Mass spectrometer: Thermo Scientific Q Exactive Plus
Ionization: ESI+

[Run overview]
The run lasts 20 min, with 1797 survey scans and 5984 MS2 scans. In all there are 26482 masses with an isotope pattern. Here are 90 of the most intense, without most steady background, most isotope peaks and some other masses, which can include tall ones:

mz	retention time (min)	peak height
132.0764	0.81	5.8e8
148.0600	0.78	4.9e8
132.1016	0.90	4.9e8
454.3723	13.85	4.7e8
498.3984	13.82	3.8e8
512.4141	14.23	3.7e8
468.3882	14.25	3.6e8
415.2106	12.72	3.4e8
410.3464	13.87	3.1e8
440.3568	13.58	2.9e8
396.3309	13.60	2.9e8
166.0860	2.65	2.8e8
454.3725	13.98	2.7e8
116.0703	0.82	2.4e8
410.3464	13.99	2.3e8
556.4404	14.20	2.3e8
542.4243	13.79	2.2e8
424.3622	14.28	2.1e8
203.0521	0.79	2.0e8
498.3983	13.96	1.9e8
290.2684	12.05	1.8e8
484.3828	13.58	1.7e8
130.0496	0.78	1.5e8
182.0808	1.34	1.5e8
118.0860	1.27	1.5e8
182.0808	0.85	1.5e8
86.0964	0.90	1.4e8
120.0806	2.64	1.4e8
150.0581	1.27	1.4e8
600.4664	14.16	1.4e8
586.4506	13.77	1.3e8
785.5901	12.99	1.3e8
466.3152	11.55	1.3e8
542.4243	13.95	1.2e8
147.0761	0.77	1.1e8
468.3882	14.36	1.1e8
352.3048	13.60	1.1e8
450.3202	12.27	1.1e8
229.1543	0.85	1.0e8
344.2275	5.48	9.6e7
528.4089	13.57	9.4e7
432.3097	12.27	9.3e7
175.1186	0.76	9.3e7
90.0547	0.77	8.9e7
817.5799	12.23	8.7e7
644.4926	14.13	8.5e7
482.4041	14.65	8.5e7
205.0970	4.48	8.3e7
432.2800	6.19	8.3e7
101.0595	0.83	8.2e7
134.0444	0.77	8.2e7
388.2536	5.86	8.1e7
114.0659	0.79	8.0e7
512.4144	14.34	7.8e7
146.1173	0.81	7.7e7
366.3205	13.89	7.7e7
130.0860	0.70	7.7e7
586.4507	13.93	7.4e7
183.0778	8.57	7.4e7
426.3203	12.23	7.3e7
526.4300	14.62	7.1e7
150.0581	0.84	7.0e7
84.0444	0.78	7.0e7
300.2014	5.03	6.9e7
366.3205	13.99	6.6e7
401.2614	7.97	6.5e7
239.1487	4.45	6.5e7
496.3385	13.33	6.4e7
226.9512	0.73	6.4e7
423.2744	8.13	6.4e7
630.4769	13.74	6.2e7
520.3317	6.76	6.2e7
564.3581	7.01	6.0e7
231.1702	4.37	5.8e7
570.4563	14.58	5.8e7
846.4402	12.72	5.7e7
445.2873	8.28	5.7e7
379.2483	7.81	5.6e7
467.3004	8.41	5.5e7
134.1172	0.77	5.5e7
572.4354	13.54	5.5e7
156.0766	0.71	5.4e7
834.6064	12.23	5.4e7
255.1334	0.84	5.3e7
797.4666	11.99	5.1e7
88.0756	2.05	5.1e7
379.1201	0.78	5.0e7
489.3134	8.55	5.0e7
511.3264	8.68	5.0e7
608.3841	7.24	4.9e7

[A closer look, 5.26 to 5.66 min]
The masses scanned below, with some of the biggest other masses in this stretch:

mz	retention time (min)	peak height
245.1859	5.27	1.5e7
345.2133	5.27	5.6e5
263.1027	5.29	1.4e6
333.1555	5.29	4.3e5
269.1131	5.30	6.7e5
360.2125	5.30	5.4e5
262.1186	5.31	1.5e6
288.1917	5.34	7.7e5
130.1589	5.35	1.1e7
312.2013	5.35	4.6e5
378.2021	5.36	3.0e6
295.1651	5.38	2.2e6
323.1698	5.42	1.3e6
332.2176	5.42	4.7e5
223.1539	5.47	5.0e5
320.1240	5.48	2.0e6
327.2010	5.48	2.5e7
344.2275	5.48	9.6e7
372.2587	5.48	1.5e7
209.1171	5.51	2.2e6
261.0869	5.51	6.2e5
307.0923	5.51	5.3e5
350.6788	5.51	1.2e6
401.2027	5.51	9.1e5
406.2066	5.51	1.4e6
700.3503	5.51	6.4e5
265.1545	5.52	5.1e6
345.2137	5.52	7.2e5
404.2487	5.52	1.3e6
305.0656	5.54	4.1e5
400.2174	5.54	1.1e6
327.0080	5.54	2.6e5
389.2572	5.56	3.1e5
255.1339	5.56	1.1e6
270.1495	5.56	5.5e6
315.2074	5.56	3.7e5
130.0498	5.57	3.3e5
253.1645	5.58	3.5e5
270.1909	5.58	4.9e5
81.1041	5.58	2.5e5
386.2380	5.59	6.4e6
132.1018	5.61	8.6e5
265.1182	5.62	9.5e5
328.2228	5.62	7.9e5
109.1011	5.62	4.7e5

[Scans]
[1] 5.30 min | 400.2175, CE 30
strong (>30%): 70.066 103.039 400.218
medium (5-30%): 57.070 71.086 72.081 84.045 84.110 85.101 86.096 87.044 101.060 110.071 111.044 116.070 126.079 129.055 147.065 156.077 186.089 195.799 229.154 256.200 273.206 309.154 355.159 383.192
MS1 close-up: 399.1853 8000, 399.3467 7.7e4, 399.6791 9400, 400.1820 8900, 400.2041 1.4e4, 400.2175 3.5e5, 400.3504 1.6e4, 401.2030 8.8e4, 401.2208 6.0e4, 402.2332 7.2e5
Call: Mass differences fit NH3 to 383.192, C2H7N to 355.159, C3H9NO2 to 309.154. Tentative formulas, best first: C16H34NO10+ 0.85; C17H30N5O6+ 0.11. If C16H34NO10+: assigned product ions: 383.192 C16H31O10+, 355.159 C14H27O10+, 309.154 C13H25O8+, 273.206 C15H29O4+, 147.065 C6H11O4+, 129.055 C6H9O3+, 111.044 C6H7O2+, 103.039 C4H7O3+, 101.060 C5H9O2+, 87.044 C4H7O2+, 85.101 C6H13+, 71.086 C5H11+, 57.070 C4H9+.

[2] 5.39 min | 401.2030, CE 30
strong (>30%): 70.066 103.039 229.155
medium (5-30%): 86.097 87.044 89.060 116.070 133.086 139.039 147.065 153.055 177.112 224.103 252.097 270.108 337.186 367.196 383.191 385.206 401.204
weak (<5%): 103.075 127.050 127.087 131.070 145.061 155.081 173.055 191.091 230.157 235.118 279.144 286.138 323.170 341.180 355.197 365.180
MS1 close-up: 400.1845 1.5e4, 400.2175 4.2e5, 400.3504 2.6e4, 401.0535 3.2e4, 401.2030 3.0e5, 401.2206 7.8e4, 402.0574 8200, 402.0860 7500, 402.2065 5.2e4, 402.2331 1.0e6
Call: Ion C17H29N4O7+, likely [M+H]+ of C17H28N4O7; structure open. (p = 0.90).
Peak formulas, by exact mass: 70.066 C4H8N+; 86.097 C5H12N+; 87.044 C4H7O2+; 89.060 C4H9O2+; 103.039 C4H7O3+; 116.070 C5H10NO2+; 131.070 C6H11O3+; 139.039 C7H7O3+; 147.065 C6H11O4+; 153.055 C8H9O3+; 177.112 C8H17O4+; 224.103 C10H14N3O3+ (C7H15NO4 lost); 229.155 C11H21N2O3+ (C6H8N2O4 lost); 252.097 C11H14N3O4+ (C6H15NO3 lost); 270.108 C11H16N3O5+ (C6H13NO2 lost); 337.186 C16H25N4O4+ (CH2O2 + H2O lost); 355.197 C16H27N4O5+ (CH2O2 lost); 383.191 C17H27N4O6+ (H2O lost); 401.204 C17H29N4O7+ (precursor)
Structure candidates for C17H28N4O7 [M+H]+, most likely first: 9% CCC(C)C(NC(=O)C1CCCN1C(=O)CNC(=O)C(N)CC(=O)O)C(=O)O (in silico); 4% CC(C)CC(NC(=O)C1CCCN1C(=O)CNC(=O)C(N)CC(=O)O)C(=O)O (in silico); 87% something else

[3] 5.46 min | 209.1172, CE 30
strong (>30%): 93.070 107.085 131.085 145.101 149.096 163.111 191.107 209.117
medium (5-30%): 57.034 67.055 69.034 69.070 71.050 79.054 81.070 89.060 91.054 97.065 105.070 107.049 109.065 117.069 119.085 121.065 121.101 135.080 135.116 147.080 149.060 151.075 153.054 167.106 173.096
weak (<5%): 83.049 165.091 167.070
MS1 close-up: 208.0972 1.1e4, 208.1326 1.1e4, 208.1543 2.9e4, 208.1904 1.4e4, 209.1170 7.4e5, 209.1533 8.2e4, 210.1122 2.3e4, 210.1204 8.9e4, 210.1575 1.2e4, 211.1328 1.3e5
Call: The ion is C12H17O3+. (p = 1.00).
Peak formulas, by exact mass: 57.034 C3H5O+ (C9H12O2 lost); 67.055 C5H7+ (C7H10O3 lost); 69.034 C4H5O+ (C8H12O2 lost); 69.070 C5H9+ (C7H8O3 lost); 71.050 C4H7O+ (C8H10O2 lost); 79.054 C6H7+ (C6H10O3 lost); 81.070 C6H9+ (C6H8O3 lost); 83.049 C5H7O+ (C7H10O2 lost); 91.054 C7H7+ (C5H10O3 lost); 93.070 C7H9+ (C5H8O3 lost); 97.065 C6H9O+ (C6H8O2 lost); 105.070 C8H9+ (C4H8O3 lost); 107.049 C7H7O+ (C5H10O2 lost); 107.085 C8H11+ (C4H6O3 lost); 109.065 C7H9O+ (C5H8O2 lost); 117.069 C9H9+ (C3H8O3 lost); 119.085 C9H11+ (C3H6O3 lost); 121.065 C8H9O+ (C4H8O2 lost); 121.101 C9H13+ (C3H4O3 lost); 131.085 C10H11+ (C2H6O3 lost); 135.080 C9H11O+ (C3H6O2 lost); 135.116 C10H15+ (C2H2O3 lost); 145.101 C11H13+ (CH2O2 + H2O lost); 147.080 C10H11O+ (C2H6O2 lost); 149.060 C9H9O2+ (C3H8O lost); 149.096 C10H13O+ (C2H4O2 lost); 151.075 C9H11O2+ (C3H6O lost); 153.054 C8H9O3+ (C4H8 lost); 163.111 C11H15O+ (CH2O2 lost); 165.091 C10H13O2+ (C2H4O lost); 167.070 C9H11O3+ (C3H6 lost); 167.106 C10H15O2+ (C2H2O lost); 173.096 C12H13O+ (2 H2O lost); 191.107 C12H15O2+ (H2O lost); 209.117 C12H17O3+ (precursor)

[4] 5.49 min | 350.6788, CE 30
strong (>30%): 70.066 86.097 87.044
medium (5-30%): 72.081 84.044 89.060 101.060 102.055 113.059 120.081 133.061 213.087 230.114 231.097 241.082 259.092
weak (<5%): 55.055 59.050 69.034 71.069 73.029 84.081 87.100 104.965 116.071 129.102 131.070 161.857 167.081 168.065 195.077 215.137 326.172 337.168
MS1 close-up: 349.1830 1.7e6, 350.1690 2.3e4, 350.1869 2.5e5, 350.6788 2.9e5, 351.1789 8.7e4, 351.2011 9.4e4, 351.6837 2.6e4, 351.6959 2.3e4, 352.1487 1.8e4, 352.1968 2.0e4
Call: By mass alone: 120.081 C8H10N+, 113.059 C6H9O2+, 102.055 C4H8NO2+, 101.060 C5H9O2+, 89.060 C4H9O2+, 87.044 C4H7O2+, 86.097 C5H12N+, 84.044 C4H6NO+, 72.081 C4H10N+, 70.066 C4H8N+. The spectrum may be mixed.

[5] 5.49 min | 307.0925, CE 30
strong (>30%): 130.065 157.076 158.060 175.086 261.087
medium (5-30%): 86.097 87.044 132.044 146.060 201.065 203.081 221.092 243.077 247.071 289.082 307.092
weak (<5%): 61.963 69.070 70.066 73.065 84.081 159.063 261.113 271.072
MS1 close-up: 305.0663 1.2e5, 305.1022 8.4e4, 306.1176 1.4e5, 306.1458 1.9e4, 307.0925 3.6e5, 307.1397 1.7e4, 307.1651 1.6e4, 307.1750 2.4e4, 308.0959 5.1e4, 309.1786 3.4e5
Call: Ion C14H15N2O6+, likely [M+H]+ of C14H14N2O6; structure open. (p = 0.98).
Peak formulas, by exact mass: 73.065 C4H9O+; 87.044 C4H7O2+; 130.065 C9H8N+ (C5H7NO6 lost); 132.044 C8H6NO+ (C6H9NO5 lost); 146.060 C9H8NO+ (C5H7NO5 lost); 157.076 C10H9N2+ (C4H6O6 lost); 158.060 C10H8NO+ (C4H7NO5 lost); 175.086 C10H11N2O+ (C4H4O5 lost); 201.065 C11H9N2O2+ (C3H6O4 lost); 203.081 C11H11N2O2+ (C3H4O4 lost); 221.092 C11H13N2O3+ (C3H2O3 lost); 243.077 C13H11N2O3+ (CH2O2 + H2O lost); 247.071 C12H11N2O4+ (C2H4O2 lost); 261.087 C13H13N2O4+ (CH2O2 lost); 289.082 C14H13N2O5+ (H2O lost); 307.092 C14H15N2O6+ (precursor)

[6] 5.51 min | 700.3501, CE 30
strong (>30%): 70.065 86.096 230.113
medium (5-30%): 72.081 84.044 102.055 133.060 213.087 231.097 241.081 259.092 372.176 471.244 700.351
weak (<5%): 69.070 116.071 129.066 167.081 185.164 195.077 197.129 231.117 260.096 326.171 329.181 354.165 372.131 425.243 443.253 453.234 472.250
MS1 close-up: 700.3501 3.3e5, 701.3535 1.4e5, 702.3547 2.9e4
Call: [M+H]+ of C30H49N7O12; a weak lead is CCC(C)C(NC(=O)C(CCC(=O)O)NC(=O)C(N)CCC(=O)O)C(=O)NC(C(=O)N1CCCC1C(=O)NC(CC(N)=O)C(=O)O)C(C)C or something close to it. (p = 0.54).
Peak formulas, by exact mass: 70.065 C4H8N+; 72.081 C4H10N+; 84.044 C4H6NO+; 86.096 C5H12N+; 102.055 C4H8NO2+; 133.060 C4H9N2O3+; 213.087 C9H13N2O4+; 230.113 C9H16N3O4+; 231.097 C9H15N2O5+; 241.081 C10H13N2O5+; 259.092 C10H15N2O6+; 700.351 C30H50N7O12+ (precursor)

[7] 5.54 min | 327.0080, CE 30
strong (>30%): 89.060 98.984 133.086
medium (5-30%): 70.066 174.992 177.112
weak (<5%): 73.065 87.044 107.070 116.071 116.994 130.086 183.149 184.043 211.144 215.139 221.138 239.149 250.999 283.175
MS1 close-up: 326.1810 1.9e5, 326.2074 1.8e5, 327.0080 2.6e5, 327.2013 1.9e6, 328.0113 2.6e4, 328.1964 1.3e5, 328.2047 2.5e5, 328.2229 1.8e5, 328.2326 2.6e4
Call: The ion is C9H19Cl3O4P+. This scan alone may not settle the call. The spectrum may be mixed.

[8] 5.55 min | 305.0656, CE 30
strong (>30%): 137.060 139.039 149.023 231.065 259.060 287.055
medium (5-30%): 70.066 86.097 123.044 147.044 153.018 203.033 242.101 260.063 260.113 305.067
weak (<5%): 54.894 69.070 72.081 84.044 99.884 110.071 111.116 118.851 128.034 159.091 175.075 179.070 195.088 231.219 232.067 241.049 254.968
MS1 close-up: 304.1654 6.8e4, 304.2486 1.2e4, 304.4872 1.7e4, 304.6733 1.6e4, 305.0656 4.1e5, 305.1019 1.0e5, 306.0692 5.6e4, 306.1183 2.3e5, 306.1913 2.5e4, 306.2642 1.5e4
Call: Mass differences fit H2O to 287.055, CH2O2 to 259.060, C2H2O3 to 231.065. By mass alone: 139.039 C7H7O3+, 123.044 C7H7O2+, 86.097 C5H12N+, 70.066 C4H8N+.

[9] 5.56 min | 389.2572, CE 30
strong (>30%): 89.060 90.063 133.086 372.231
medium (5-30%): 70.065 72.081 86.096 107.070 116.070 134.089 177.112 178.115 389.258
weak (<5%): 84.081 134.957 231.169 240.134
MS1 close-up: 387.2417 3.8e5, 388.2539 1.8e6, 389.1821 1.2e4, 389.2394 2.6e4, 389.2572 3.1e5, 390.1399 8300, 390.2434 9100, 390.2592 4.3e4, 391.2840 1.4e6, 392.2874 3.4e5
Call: The ion is C16H38NO9+. What was isolated is the M+1 isotope of that ion. (p = 0.97)

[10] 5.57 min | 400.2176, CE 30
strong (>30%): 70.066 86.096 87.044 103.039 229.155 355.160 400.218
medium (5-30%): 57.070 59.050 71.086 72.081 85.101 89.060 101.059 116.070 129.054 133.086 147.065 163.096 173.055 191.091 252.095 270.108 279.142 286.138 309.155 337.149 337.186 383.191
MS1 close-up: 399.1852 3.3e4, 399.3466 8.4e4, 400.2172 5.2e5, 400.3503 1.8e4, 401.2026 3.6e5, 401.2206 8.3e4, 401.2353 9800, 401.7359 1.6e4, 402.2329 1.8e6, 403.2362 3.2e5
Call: Best ion formula, uncertain: C16H34NO10+. This scan alone may not settle the call. (p = 0.73).
Peak formulas, by exact mass: 57.070 C4H9+; 59.050 C3H7O+; 71.086 C5H11+; 85.101 C6H13+; 87.044 C4H7O2+; 89.060 C4H9O2+; 101.059 C5H9O2+; 103.039 C4H7O3+; 129.054 C6H9O3+; 147.065 C6H11O4+; 163.096 C7H15O4+; 191.091 C8H15O5+; 309.155 C13H25O8+ (C3H9NO2 lost); 337.149 C14H25O9+; 337.186 C15H29O8+ (CH5NO2 lost); 355.160 C14H27O10+ (C2H7N lost); 383.191 C16H31O10+ (NH3 lost); 400.218 C16H34NO10+ (precursor)

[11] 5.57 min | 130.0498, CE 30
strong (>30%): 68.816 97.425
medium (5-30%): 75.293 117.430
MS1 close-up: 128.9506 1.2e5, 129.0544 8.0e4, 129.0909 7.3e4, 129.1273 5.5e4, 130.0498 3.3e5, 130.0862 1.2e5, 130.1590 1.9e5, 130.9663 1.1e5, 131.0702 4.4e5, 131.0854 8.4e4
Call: Best ion formula, uncertain: C5H8NO3+. This scan alone may not settle the call. Some main peaks are unassigned, so the spectrum may be mixed. The spectrum may be mixed.

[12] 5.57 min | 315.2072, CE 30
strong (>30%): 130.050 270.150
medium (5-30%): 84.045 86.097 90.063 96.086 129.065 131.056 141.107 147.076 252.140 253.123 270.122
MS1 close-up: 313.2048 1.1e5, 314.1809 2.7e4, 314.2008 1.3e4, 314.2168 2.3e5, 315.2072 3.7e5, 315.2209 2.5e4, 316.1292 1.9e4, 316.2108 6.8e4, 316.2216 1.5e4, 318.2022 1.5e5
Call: Mass differences fit C2H7N to 270.150. By mass alone: 129.065 C5H9N2O2+, 86.097 C5H12N+, 84.045 C4H6NO+.

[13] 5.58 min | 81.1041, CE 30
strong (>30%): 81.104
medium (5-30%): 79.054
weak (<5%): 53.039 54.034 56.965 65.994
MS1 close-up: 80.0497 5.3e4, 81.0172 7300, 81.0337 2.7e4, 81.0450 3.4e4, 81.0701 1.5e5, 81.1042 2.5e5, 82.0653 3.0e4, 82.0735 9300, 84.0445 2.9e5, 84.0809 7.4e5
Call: Not annotated.

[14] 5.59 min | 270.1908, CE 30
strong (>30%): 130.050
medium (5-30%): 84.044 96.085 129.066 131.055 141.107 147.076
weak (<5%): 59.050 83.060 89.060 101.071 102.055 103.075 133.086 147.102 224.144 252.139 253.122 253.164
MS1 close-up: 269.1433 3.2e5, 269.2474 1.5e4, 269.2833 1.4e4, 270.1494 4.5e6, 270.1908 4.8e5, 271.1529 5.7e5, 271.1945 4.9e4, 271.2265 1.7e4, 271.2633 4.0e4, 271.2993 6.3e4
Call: Best ion formula, uncertain: C11H28NO6+. (p = 0.83) The spectrum may be mixed.
Peak formulas, by exact mass: 59.050 C3H7O+; 103.075 C5H11O2+

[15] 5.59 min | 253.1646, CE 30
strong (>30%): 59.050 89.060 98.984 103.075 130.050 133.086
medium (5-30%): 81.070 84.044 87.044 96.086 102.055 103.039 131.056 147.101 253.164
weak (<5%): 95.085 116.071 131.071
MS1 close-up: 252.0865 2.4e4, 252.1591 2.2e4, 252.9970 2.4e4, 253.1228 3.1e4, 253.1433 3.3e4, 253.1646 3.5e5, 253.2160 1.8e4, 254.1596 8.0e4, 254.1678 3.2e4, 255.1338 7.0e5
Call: Tentatively 2,5,8,11,14-Pentaoxahexadecan-16-ol, COCCOCCOCCOCCOCCO (C11H24O6, [M+H]+). (p = 0.53).
Peak formulas, by exact mass: 59.050 C3H7O+ (C8H18O5 lost); 81.070 C6H9+; 87.044 C4H7O2+; 89.060 C4H9O2+ (C7H16O4 lost); 95.085 C7H11+; 103.039 C4H7O3+; 103.075 C5H11O2+ (C6H14O4 lost); 147.101 C7H15O3+ (C4H10O3 lost); 253.164 C11H25O6+ (precursor)
Structure candidates for C11H24O6 [M+H]+, most likely first: 53% 2,5,8,11,14-Pentaoxahexadecan-16-ol, COCCOCCOCCOCCOCCO; 47% something else

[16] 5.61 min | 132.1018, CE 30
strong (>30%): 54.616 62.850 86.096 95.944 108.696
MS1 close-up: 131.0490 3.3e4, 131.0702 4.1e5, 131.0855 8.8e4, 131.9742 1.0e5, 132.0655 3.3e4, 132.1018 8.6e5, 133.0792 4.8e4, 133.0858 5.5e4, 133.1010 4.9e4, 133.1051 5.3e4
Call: The ion is C6H14NO2+. This scan alone may not settle the call. Some main peaks are unassigned, so the spectrum may be mixed.

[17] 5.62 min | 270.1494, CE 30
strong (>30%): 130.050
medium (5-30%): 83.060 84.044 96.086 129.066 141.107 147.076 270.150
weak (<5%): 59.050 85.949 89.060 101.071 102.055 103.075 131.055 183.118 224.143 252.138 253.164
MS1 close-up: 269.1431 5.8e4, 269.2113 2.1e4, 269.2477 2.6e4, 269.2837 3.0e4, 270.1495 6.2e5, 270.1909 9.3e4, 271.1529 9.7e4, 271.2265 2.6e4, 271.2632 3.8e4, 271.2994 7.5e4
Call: Mass differences fit C5H7NO3 to 141.107. By mass alone: 84.044 C4H6NO+, 83.060 C4H7N2+.

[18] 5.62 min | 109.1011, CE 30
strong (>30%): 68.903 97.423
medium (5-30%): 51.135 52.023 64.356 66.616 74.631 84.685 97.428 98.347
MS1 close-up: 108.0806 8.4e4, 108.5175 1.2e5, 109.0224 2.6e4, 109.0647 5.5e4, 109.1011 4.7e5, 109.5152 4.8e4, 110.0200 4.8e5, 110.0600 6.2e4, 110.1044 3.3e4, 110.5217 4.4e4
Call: Best ion formula, uncertain: C8H13+. Possibly formed in the source. Some main peaks are unassigned, so the spectrum may be mixed.

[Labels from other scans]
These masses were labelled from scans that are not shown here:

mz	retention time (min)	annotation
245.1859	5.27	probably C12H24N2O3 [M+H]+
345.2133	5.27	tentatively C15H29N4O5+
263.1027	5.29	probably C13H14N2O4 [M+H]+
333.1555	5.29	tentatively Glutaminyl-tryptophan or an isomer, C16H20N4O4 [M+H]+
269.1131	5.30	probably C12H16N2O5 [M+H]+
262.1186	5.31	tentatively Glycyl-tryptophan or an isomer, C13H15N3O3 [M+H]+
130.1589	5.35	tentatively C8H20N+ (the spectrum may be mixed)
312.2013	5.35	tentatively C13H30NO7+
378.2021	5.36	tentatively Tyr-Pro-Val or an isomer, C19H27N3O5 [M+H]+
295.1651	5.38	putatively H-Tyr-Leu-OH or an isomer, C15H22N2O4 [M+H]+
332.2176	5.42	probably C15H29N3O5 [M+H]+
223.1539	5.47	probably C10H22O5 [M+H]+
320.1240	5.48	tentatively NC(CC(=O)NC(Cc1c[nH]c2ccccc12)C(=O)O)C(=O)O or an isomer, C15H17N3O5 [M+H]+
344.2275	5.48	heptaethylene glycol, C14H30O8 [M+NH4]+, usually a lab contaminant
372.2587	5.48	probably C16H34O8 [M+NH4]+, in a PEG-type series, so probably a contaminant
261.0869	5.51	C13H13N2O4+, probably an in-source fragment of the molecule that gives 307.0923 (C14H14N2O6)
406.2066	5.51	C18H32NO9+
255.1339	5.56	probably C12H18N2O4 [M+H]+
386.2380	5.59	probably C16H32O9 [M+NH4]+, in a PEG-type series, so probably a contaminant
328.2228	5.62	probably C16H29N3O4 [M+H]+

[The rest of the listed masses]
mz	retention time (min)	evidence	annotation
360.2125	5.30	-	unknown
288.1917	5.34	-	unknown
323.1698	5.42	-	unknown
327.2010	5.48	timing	probably [M+H]+ of the molecule that gives 344.2275 (heptaethylene glycol), usually a lab contaminant
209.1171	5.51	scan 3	C12H17O3+
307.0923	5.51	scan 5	probably C14H14N2O6 [M+H]+
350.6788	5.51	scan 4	unknown
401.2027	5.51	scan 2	probably C17H28N4O7 [M+H]+
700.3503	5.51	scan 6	tentatively CCC(C)C(NC(=O)C(CCC(=O)O)NC(=O)C(N)CCC(=O)O)C(=O)NC(C(=O)N1CCCC1C(=O)NC(CC(N)=O)C(=O)O)C(C)C or an isomer, C30H49N7O12 [M+H]+
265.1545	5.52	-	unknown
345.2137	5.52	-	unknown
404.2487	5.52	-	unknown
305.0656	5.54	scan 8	unknown
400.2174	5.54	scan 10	tentatively C16H34NO10+
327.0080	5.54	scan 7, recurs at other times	probably C9H19Cl3O4P+ (the spectrum may be mixed) (perhaps background, or a peak's tail)
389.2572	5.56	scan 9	perhaps an isotope peak of C16H38NO9+
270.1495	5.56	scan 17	unknown
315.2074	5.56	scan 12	unknown
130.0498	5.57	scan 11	tentatively C5H8NO3+ (the spectrum may be mixed)
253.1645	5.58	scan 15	tentatively 2,5,8,11,14-Pentaoxahexadecan-16-ol, C11H24O6 [M+H]+, usually a lab contaminant
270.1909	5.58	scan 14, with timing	probably [M+NH4]+ of the molecule that gives 253.1645 (tentatively 2,5,8,11,14-Pentaoxahexadecan-16-ol), usually a lab contaminant
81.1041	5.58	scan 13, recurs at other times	unknown (perhaps background, or a peak's tail)
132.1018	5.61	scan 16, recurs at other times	probably C6H14NO2+ (the spectrum may be mixed) (perhaps background, or a peak's tail)
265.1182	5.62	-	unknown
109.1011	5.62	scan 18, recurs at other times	tentatively C8H13+ (the spectrum may be mixed) (perhaps background, or a peak's tail)

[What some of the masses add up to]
- At 5.48 min, 2 masses probably come from one molecule, heptaethylene glycol (C14H30O8), usually a lab contaminant: 344.2275 [M+NH4]+ and 327.2010 [M+H]+.
- At 5.51 min, 2 masses probably come from one molecule, C14H14N2O6: 307.0923 [M+H]+ and 261.0869 fragment.
- At 5.58 min, 2 masses probably come from one molecule, tentatively 2,5,8,11,14-Pentaoxahexadecan-16-ol (C11H24O6), usually a lab contaminant: 253.1645 [M+H]+ and 270.1909 [M+NH4]+.